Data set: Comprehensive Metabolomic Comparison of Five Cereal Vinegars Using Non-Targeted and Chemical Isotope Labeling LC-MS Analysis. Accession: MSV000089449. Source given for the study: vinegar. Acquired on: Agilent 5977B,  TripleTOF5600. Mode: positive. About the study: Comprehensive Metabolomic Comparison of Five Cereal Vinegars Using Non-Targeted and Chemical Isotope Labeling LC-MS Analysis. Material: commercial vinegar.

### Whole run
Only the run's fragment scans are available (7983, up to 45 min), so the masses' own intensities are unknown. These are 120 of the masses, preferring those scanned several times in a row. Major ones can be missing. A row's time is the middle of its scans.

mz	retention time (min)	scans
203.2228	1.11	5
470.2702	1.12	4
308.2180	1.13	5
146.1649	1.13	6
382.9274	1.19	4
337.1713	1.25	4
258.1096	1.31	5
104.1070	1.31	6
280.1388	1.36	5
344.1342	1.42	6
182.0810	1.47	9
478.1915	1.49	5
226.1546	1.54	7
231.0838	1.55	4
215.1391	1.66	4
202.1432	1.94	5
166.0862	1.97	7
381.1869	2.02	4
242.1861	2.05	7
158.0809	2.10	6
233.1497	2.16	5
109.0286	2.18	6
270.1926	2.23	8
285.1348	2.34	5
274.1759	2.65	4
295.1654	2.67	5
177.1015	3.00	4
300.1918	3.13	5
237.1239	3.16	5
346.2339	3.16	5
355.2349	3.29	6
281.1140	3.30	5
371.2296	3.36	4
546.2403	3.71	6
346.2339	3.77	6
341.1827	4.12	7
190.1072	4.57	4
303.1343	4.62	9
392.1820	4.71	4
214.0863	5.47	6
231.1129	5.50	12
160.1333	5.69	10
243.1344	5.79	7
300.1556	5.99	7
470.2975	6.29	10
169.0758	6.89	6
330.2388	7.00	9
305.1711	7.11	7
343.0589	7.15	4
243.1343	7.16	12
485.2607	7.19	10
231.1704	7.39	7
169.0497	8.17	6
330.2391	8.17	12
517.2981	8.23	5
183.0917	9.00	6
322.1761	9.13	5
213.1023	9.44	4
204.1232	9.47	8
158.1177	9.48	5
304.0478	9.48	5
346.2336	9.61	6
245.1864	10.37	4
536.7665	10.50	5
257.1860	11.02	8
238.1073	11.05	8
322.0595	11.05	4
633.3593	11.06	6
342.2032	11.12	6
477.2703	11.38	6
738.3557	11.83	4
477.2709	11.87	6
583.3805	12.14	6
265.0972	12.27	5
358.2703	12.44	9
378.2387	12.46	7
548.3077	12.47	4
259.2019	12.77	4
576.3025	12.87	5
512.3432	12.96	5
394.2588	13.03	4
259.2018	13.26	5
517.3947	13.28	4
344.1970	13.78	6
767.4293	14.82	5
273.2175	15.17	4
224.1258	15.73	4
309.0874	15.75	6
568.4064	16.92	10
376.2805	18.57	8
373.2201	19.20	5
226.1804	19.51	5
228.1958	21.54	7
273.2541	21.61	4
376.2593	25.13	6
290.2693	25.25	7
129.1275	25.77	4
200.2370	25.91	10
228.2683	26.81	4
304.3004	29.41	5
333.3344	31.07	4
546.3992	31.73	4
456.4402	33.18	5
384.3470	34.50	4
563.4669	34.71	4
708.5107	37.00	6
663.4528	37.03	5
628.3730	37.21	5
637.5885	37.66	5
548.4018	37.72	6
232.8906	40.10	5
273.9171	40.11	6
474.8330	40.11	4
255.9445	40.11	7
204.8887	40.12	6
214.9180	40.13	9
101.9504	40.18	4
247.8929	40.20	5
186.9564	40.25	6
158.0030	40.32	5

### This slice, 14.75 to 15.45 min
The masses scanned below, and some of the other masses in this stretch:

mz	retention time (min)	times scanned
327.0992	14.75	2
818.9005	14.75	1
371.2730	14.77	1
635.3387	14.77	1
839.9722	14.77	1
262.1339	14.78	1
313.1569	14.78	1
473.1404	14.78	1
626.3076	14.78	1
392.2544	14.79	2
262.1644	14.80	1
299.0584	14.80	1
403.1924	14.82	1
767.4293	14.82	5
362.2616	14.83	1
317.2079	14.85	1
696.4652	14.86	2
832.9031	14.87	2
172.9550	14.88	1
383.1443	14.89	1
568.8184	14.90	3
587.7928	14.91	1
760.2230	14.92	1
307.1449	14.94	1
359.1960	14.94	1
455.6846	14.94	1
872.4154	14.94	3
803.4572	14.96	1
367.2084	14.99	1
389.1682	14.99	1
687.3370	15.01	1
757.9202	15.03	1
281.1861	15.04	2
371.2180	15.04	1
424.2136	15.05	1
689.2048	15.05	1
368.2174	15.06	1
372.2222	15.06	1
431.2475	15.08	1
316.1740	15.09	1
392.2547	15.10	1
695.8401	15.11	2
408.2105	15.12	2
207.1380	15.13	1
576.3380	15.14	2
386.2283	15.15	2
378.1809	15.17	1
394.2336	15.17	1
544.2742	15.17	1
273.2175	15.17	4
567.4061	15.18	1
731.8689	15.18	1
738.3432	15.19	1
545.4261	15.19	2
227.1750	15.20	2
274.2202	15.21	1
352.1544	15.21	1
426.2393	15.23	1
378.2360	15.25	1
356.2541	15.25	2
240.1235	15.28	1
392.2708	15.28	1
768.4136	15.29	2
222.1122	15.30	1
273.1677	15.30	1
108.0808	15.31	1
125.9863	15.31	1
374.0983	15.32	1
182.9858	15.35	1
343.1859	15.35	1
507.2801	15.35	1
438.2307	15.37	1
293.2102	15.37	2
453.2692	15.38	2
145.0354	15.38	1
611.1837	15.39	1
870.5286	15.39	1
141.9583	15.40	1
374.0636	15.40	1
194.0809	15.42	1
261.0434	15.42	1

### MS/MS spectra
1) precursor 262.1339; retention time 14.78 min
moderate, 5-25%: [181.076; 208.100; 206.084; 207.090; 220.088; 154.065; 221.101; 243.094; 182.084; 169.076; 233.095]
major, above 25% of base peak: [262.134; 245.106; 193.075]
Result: Likely formula C17H15N3 ([M+H]+, ion C17H16N3+). Estimated probability 0.93.
Fragment ions: 154.065 C11H8N+ | 169.076 C11H9N2+ | 181.076 C12H9N2+ | 182.084 C12H10N2+• | 193.075 C13H9N2+ | 206.084 C14H10N2+• | 208.100 C14H12N2+• | 220.088 C14H10N3+ | 233.095 C15H11N3+• | 245.106 C17H13N2+ | 262.134 precursor

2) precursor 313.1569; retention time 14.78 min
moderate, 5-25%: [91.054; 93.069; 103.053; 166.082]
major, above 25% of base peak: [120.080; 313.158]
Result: [M+H]+, C18H20N2O3, NC(Cc1ccccc1)C(=O)NC(Cc1ccccc1)C(=O)O, Phe-Phe [level 2].
Fragment ions: 91.054 C7H7+ benzyl/tropylium | 120.080 C8H10N+ phenylalanine immonium | 313.158 precursor

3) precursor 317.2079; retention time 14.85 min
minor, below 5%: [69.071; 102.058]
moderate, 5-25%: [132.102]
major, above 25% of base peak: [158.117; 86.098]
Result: Likely formula C15H28N2O5 ([M+H]+, ion C15H29N2O5+). Estimated probability 0.99. Class: Carboxylic acids and derivatives.
Fragment ions: 69.071 C5H9+ | 132.102 C6H14NO2+ | 158.117 C8H16NO2+

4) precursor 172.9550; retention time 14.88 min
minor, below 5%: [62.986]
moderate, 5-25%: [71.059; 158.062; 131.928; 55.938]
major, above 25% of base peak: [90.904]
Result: Likely inorganic or metal-containing ion. Estimated probability 0.80.

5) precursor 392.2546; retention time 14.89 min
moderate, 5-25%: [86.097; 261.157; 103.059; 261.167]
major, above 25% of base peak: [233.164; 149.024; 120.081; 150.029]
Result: Likely formula C21H33N3O4 ([M+H]+, ion C21H34N3O4+). This scan alone may not settle the call. Estimated probability 0.75.
Ranked candidates for C21H33N3O4 [M+H]+: Leu-Phe-Leu, CC(C)CC(N)C(=O)NC(Cc1ccccc1)C(=O)NC(CC(C)C)C(=O)O (0.12) | Ile-Phe-Leu, CCC(C)C(N)C(=O)NC(Cc1ccccc1)C(=O)NC(CC(C)C)C(=O)O (0.08) | Phe-Leu-Leu, CC(C)CC(NC(=O)C(CC(C)C)NC(=O)C(N)Cc1ccccc1)C(=O)O (0.07) | Leu-Phe-Ile, CCC(C)C(NC(=O)C(Cc1ccccc1)NC(=O)C(N)CC(C)C)C(=O)O (0.05) | Ile-Phe-Ile, CCC(C)C(N)C(=O)NC(Cc1ccccc1)C(=O)NC(C(=O)O)C(C)CC (0.04) | none of these (0.64)
Fragment ions: 86.097 C5H12N+ | 120.081 C8H10N+ | 149.024 C8H5O3+ | 233.164 C14H21N2O+

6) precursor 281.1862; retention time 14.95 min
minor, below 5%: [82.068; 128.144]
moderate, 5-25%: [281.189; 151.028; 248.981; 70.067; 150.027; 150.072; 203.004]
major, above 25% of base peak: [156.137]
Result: Ion formula probably C15H25N2O3+. This scan alone may not settle the call.

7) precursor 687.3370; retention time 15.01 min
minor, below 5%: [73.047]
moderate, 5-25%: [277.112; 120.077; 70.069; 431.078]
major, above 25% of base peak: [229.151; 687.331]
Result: Formula candidates: C39H51N4O3S2+, score 0.09. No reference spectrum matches.

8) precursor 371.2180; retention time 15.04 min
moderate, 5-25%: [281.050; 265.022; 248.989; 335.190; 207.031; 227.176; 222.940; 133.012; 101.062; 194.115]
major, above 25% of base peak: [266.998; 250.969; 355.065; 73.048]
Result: Likely siloxane background ion. Estimated probability 0.95.

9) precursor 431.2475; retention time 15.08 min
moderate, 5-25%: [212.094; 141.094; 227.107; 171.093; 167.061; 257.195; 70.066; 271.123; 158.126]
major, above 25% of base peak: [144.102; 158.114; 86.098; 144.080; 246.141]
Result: Fragments with one fitting formula: 86.098 C5H12N+, 70.066 C4H8N+. No confident formula. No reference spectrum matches.

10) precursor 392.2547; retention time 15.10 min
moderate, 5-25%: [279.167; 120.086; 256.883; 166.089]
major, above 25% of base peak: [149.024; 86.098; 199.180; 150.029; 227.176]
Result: Tentatively Leu-Leu-Phe, CC(C)CC(N)C(=O)NC(CC(C)C)C(=O)NC(Cc1ccccc1)C(=O)O or a related isomer (C21H33N3O4, [M+H]+). Estimated probability 0.52.
Ranked candidates for C21H33N3O4 [M+H]+: Leu-Leu-Phe, CC(C)CC(N)C(=O)NC(CC(C)C)C(=O)NC(Cc1ccccc1)C(=O)O (0.12) | Leu-Ile-Phe, CCC(C)C(NC(=O)C(N)CC(C)C)C(=O)NC(Cc1ccccc1)C(=O)O (0.10) | Ile-Leu-Phe, CCC(C)C(N)C(=O)NC(CC(C)C)C(=O)NC(Cc1ccccc1)C(=O)O (0.06) | Ile-Ile-Phe, CCC(C)C(N)C(=O)NC(C(=O)NC(Cc1ccccc1)C(=O)O)C(C)CC (0.06) | none of these (0.66)
Fragment ions: 149.024 C8H5O3+ | 150.029 C6H4N3O2+ | 199.180 C11H23N2O+ | 227.176 C12H23N2O2+

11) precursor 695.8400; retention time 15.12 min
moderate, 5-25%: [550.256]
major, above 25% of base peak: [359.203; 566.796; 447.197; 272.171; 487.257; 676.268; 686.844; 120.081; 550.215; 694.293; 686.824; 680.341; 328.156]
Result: Neutral losses: C5H7NO3 to 566.796. Fragments with one fitting formula: 120.081 C8H10N+. No confident formula. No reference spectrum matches.

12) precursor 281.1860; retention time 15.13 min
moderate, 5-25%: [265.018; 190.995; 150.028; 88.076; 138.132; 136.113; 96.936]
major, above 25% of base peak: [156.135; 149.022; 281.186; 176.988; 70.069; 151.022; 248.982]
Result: Ion formula probably C15H25N2O3+. This scan alone may not settle the call. Some main peaks are unassigned, so the spectrum may be mixed.

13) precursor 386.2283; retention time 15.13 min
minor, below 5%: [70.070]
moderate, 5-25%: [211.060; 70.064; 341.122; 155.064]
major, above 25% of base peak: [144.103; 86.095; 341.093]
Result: Ion formula probably C18H32N3O6+. Estimated probability 0.73.
Fragment ions: 70.064 C4H8N+ | 144.103 C7H14NO2+ | 211.060 C10H11O5+

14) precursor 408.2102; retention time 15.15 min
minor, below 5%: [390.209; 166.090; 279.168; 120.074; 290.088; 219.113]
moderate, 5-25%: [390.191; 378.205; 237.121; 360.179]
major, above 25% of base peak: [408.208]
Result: Ion formula probably C18H31N3NaO6+. Another ion of the same compound would help confirm this.

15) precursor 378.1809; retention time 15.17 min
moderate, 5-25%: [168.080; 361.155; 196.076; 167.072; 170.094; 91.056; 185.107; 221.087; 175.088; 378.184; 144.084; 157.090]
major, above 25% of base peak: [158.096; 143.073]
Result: Likely formula C22H23N3O3 ([M+H]+, ion C22H24N3O3+). Estimated probability 0.96. Class: Carboxylic acids and derivatives.
Ranked candidates for C22H23N3O3 [M+H]+: CC1NC(C(=O)NC(Cc2ccccc2)C(=O)O)Cc2c1[nH]c1ccccc21 (in silico) (0.18) | none of these (0.82)
Fragment ions: 143.073 C10H9N+• | 158.096 C11H12N+ | 167.072 C12H9N+• | 168.080 C12H10N+ | 175.088 C10H11N2O+ | 185.107 C12H13N2+ | 196.076 C13H10NO+ | 361.155 C22H21N2O3+ | 378.184 precursor

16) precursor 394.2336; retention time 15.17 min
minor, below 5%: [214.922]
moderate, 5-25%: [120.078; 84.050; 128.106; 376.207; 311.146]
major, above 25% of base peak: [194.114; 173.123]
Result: Ion formula probably C20H32N3O5+. Estimated probability 0.77.
Ranked candidates for C20H31N3O5 [M+H]+: CCOC(=O)C(Cc1ccccc1)NC(=O)C(CC(C)C)NC(=O)C(N)CO (in silico) (0.12) | CCOC(=O)C(Cc1ccccc1)NC(=O)C(NC(=O)C(N)CO)C(C)CC (in silico) (0.04) | none of these (0.84)
Fragment ions: 128.106 C7H14NO+ | 194.114 C6H16N3O4+

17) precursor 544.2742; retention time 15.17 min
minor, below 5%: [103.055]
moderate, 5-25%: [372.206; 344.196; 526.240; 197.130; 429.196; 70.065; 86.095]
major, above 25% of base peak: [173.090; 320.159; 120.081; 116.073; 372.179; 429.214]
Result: Fragments with one fitting formula: 120.081 C8H10N+, 86.095 C5H12N+, 70.065 C4H8N+. No confident formula. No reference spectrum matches.

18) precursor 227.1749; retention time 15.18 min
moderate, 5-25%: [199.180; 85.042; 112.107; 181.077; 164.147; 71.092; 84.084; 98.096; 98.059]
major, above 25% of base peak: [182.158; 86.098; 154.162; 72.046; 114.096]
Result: Ion formula probably C12H23N2O2+. This scan alone may not settle the call. Some main peaks are unassigned, so the spectrum may be mixed.

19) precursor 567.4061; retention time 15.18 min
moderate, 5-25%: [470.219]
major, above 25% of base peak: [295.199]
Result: Ion formula C28H56N4NaO6+; adduct and structure open. Another ion of the same compound would help confirm this. Estimated probability 0.95.

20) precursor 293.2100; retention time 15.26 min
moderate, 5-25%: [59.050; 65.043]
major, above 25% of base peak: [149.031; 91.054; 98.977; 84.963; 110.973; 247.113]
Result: Ion formula probably C18H29O3+. This scan alone may not settle the call.

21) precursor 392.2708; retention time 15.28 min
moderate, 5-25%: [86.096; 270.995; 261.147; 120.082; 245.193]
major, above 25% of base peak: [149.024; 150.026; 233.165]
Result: Fragments with one fitting formula: 120.082 C8H10N+, 86.096 C5H12N+. No confident formula. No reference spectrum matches.

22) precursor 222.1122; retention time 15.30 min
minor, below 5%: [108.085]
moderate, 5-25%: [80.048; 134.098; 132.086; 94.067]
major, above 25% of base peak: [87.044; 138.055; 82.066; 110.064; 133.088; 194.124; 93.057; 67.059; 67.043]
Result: Likely formula C12H15NO3 ([M+H]+, ion C12H16NO3+). Estimated probability 0.87.
Ranked candidates for C12H15NO3 [M+H]+: Cc1c(C(=O)O)[nH]c2c1C(=O)CC(C)(C)C2 (0.08) | Cc1ccc(C=O)n1C1C(=O)OC(C)C1C (in silico) (0.04) | CC1Cc2ccc(C=O)n2CC(=O)OC1C (in silico) (0.03) | none of these (0.85)
Fragment ions: 82.066 C5H8N+ | 87.044 C4H7O2+ | 93.057 C6H7N+• | 138.055 C7H8NO2+

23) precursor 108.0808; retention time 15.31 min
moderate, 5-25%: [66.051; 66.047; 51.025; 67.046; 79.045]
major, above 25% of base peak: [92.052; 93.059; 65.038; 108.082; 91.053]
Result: Ion formula probably C7H10N+. The call may need more than this one scan. Estimated probability 0.83.
Fragment ions: 65.038 C5H5+ | 93.059 C6H7N+• | 108.082 precursor

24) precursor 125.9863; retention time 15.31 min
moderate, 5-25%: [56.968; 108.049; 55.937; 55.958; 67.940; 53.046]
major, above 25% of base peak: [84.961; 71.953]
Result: Likely inorganic or metal-containing ion. Estimated probability 0.80.

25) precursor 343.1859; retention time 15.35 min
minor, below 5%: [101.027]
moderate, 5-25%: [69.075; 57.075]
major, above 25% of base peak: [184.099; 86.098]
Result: Likely formula C16H26N2O6 ([M+H]+, ion C16H27N2O6+). Estimated probability 0.72.
Ranked candidates for C16H26N2O6 [M+H]+: CC(C)CC1NC(=O)C(C(C)C)NC(=O)COC(=O)C(C)OC1=O (in silico) (0.10) | none of these (0.90)
Fragment ions: 86.098 C5H12N+ | 184.099 C12H12N2+•

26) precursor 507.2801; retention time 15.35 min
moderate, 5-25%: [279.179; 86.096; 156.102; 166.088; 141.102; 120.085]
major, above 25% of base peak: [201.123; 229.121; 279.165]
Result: Tentatively CC(C)CC(NC(=O)C(NC(=O)C(N)CCC(=O)O)C(C)C)C(=O)NC(Cc1ccccc1)C(=O)O or a related isomer (C25H38N4O7, [M+H]+). Estimated probability 0.52.
Fragment ions: 86.096 C5H12N+ | 141.102 C7H13N2O+ | 156.102 C8H14NO2+ | 201.123 C9H17N2O3+

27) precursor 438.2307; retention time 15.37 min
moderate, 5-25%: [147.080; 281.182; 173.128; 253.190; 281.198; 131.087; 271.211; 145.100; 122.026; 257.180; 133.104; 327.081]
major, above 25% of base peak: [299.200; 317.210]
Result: Ion formula probably C23H36NO5S+. Estimated probability 0.60.
Fragment ions: 131.087 C10H11+ | 133.104 C7H17S+ | 147.080 C10H11O+ | 271.211 C16H31OS+ | 281.182 C16H27NOS+• | 281.198 C16H27NO3+• | 299.200 C20H27O2+ | 317.210 C20H29O3+

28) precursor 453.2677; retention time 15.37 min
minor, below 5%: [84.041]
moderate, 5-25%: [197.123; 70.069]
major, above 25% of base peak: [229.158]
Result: Ion formula C22H37N4O6+; adduct and structure open. Estimated probability 0.99.

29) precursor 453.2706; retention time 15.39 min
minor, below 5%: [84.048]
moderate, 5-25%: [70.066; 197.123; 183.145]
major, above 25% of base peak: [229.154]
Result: Ion formula C22H37N4O6+; adduct and structure open. Estimated probability 0.99.
Fragment ions: 70.066 C4H8N+ | 229.154 C11H21N2O3+

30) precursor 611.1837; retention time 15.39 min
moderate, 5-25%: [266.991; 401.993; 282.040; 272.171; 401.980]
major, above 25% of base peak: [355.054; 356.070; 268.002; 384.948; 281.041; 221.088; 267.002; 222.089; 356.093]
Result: No confident formula. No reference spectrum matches.

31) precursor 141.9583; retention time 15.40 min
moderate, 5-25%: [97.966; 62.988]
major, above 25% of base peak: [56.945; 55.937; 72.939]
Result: Likely inorganic or metal-containing ion. Estimated probability 0.80.

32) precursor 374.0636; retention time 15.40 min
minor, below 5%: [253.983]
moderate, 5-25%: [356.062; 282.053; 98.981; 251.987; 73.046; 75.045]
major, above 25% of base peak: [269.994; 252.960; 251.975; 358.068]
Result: Formula candidates: C12H18NNaO9P+, score 0.08. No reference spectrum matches.

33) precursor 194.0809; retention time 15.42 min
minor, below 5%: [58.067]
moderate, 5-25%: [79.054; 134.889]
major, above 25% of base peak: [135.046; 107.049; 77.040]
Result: Ion formula probably C10H12NO3+. The call may need more than this one scan. Estimated probability 0.76.
Fragment ions: 77.040 C6H5+ | 79.054 C6H7+ | 107.049 C7H7O+

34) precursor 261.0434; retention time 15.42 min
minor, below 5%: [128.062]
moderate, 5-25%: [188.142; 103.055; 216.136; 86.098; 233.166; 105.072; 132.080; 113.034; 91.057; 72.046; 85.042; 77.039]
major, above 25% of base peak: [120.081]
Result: Fragments with one fitting formula: 103.055 C8H7+, 77.039 C6H5+. No confident formula. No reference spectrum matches.

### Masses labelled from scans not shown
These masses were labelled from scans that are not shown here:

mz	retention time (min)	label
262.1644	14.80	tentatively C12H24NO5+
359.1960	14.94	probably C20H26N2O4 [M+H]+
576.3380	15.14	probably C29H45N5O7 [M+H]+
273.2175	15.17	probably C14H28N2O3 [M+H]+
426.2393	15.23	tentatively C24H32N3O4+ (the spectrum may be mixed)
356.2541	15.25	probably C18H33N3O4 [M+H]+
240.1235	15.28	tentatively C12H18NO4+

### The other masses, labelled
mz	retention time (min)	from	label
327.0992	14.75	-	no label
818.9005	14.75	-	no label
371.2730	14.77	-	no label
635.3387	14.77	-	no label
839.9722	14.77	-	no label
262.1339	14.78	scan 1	probably C17H15N3 [M+H]+
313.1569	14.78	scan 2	putatively Phe-Phe, C18H20N2O3 [M+H]+
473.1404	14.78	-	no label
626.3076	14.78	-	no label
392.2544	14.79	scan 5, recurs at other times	probably C21H33N3O4 [M+H]+ (perhaps background, or a peak's tail)
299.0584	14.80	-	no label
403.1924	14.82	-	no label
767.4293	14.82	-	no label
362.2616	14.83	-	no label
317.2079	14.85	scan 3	probably C15H28N2O5 [M+H]+
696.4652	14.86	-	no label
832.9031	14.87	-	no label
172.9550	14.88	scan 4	probably an inorganic or metal-containing ion
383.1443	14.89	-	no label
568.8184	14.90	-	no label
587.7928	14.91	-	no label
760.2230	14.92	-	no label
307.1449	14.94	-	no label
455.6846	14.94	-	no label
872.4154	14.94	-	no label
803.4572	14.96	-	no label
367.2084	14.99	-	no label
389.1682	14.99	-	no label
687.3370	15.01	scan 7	no label
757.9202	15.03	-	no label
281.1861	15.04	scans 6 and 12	tentatively C15H25N2O3+
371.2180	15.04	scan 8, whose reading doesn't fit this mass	no label
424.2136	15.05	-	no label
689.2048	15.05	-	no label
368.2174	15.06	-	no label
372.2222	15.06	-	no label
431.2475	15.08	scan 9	no label
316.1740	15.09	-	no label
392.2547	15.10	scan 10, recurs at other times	tentatively Leu-Leu-Phe or an isomer, C21H33N3O4 [M+H]+ (perhaps background, or a peak's tail)
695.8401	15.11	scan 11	no label
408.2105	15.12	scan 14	tentatively C18H31N3NaO6+
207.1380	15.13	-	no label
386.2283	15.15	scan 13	tentatively C18H32N3O6+
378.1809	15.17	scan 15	probably C22H23N3O3 [M+H]+
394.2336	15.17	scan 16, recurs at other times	tentatively C20H32N3O5+ (perhaps background, or a peak's tail)
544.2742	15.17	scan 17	no label
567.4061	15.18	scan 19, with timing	probably [2M+Na]+ of the molecule that gives 273.2175 (C14H28N2O3)
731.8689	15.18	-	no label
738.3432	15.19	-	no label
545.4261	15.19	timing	probably [2M+H]+ of the molecule that gives 273.2175 (C14H28N2O3)
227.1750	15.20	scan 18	tentatively C12H23N2O2+ (the spectrum may be mixed)
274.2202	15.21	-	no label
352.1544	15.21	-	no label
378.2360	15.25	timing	probably [M+Na]+ of the molecule that gives 356.2541 (C18H33N3O4)
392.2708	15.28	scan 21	no label
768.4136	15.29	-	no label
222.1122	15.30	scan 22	probably C12H15NO3 [M+H]+
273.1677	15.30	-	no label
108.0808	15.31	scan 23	tentatively C7H10N+
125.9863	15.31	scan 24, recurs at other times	probably an inorganic or metal-containing ion (perhaps background, or a peak's tail)
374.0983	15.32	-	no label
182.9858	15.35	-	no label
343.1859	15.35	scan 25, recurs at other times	probably C16H26N2O6 [M+H]+ (perhaps background, or a peak's tail)
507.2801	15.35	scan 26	tentatively CC(C)CC(NC(=O)C(NC(=O)C(N)CCC(=O)O)C(C)C)C(=O)NC(Cc1ccccc1)C(=O)O or an isomer, C25H38N4O7 [M+H]+
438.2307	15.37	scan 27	tentatively C23H36NO5S+
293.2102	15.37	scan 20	tentatively C18H29O3+
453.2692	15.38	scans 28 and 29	C22H37N4O6+
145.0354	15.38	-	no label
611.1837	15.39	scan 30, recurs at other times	no label (perhaps background, or a peak's tail)
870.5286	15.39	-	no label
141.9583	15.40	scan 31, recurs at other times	probably an inorganic or metal-containing ion (perhaps background, or a peak's tail)
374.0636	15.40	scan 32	no label
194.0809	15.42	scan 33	tentatively C10H12NO3+
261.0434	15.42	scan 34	no label

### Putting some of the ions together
- At 15.17 min, 3 masses probably come from one molecule, C14H28N2O3: 273.2175 [M+H]+, 545.4261 [2M+H]+ and 567.4061 [2M+Na]+.
- At 15.25 min, 2 masses probably come from one molecule, C18H33N3O4: 356.2541 [M+H]+ and 378.2360 [M+Na]+.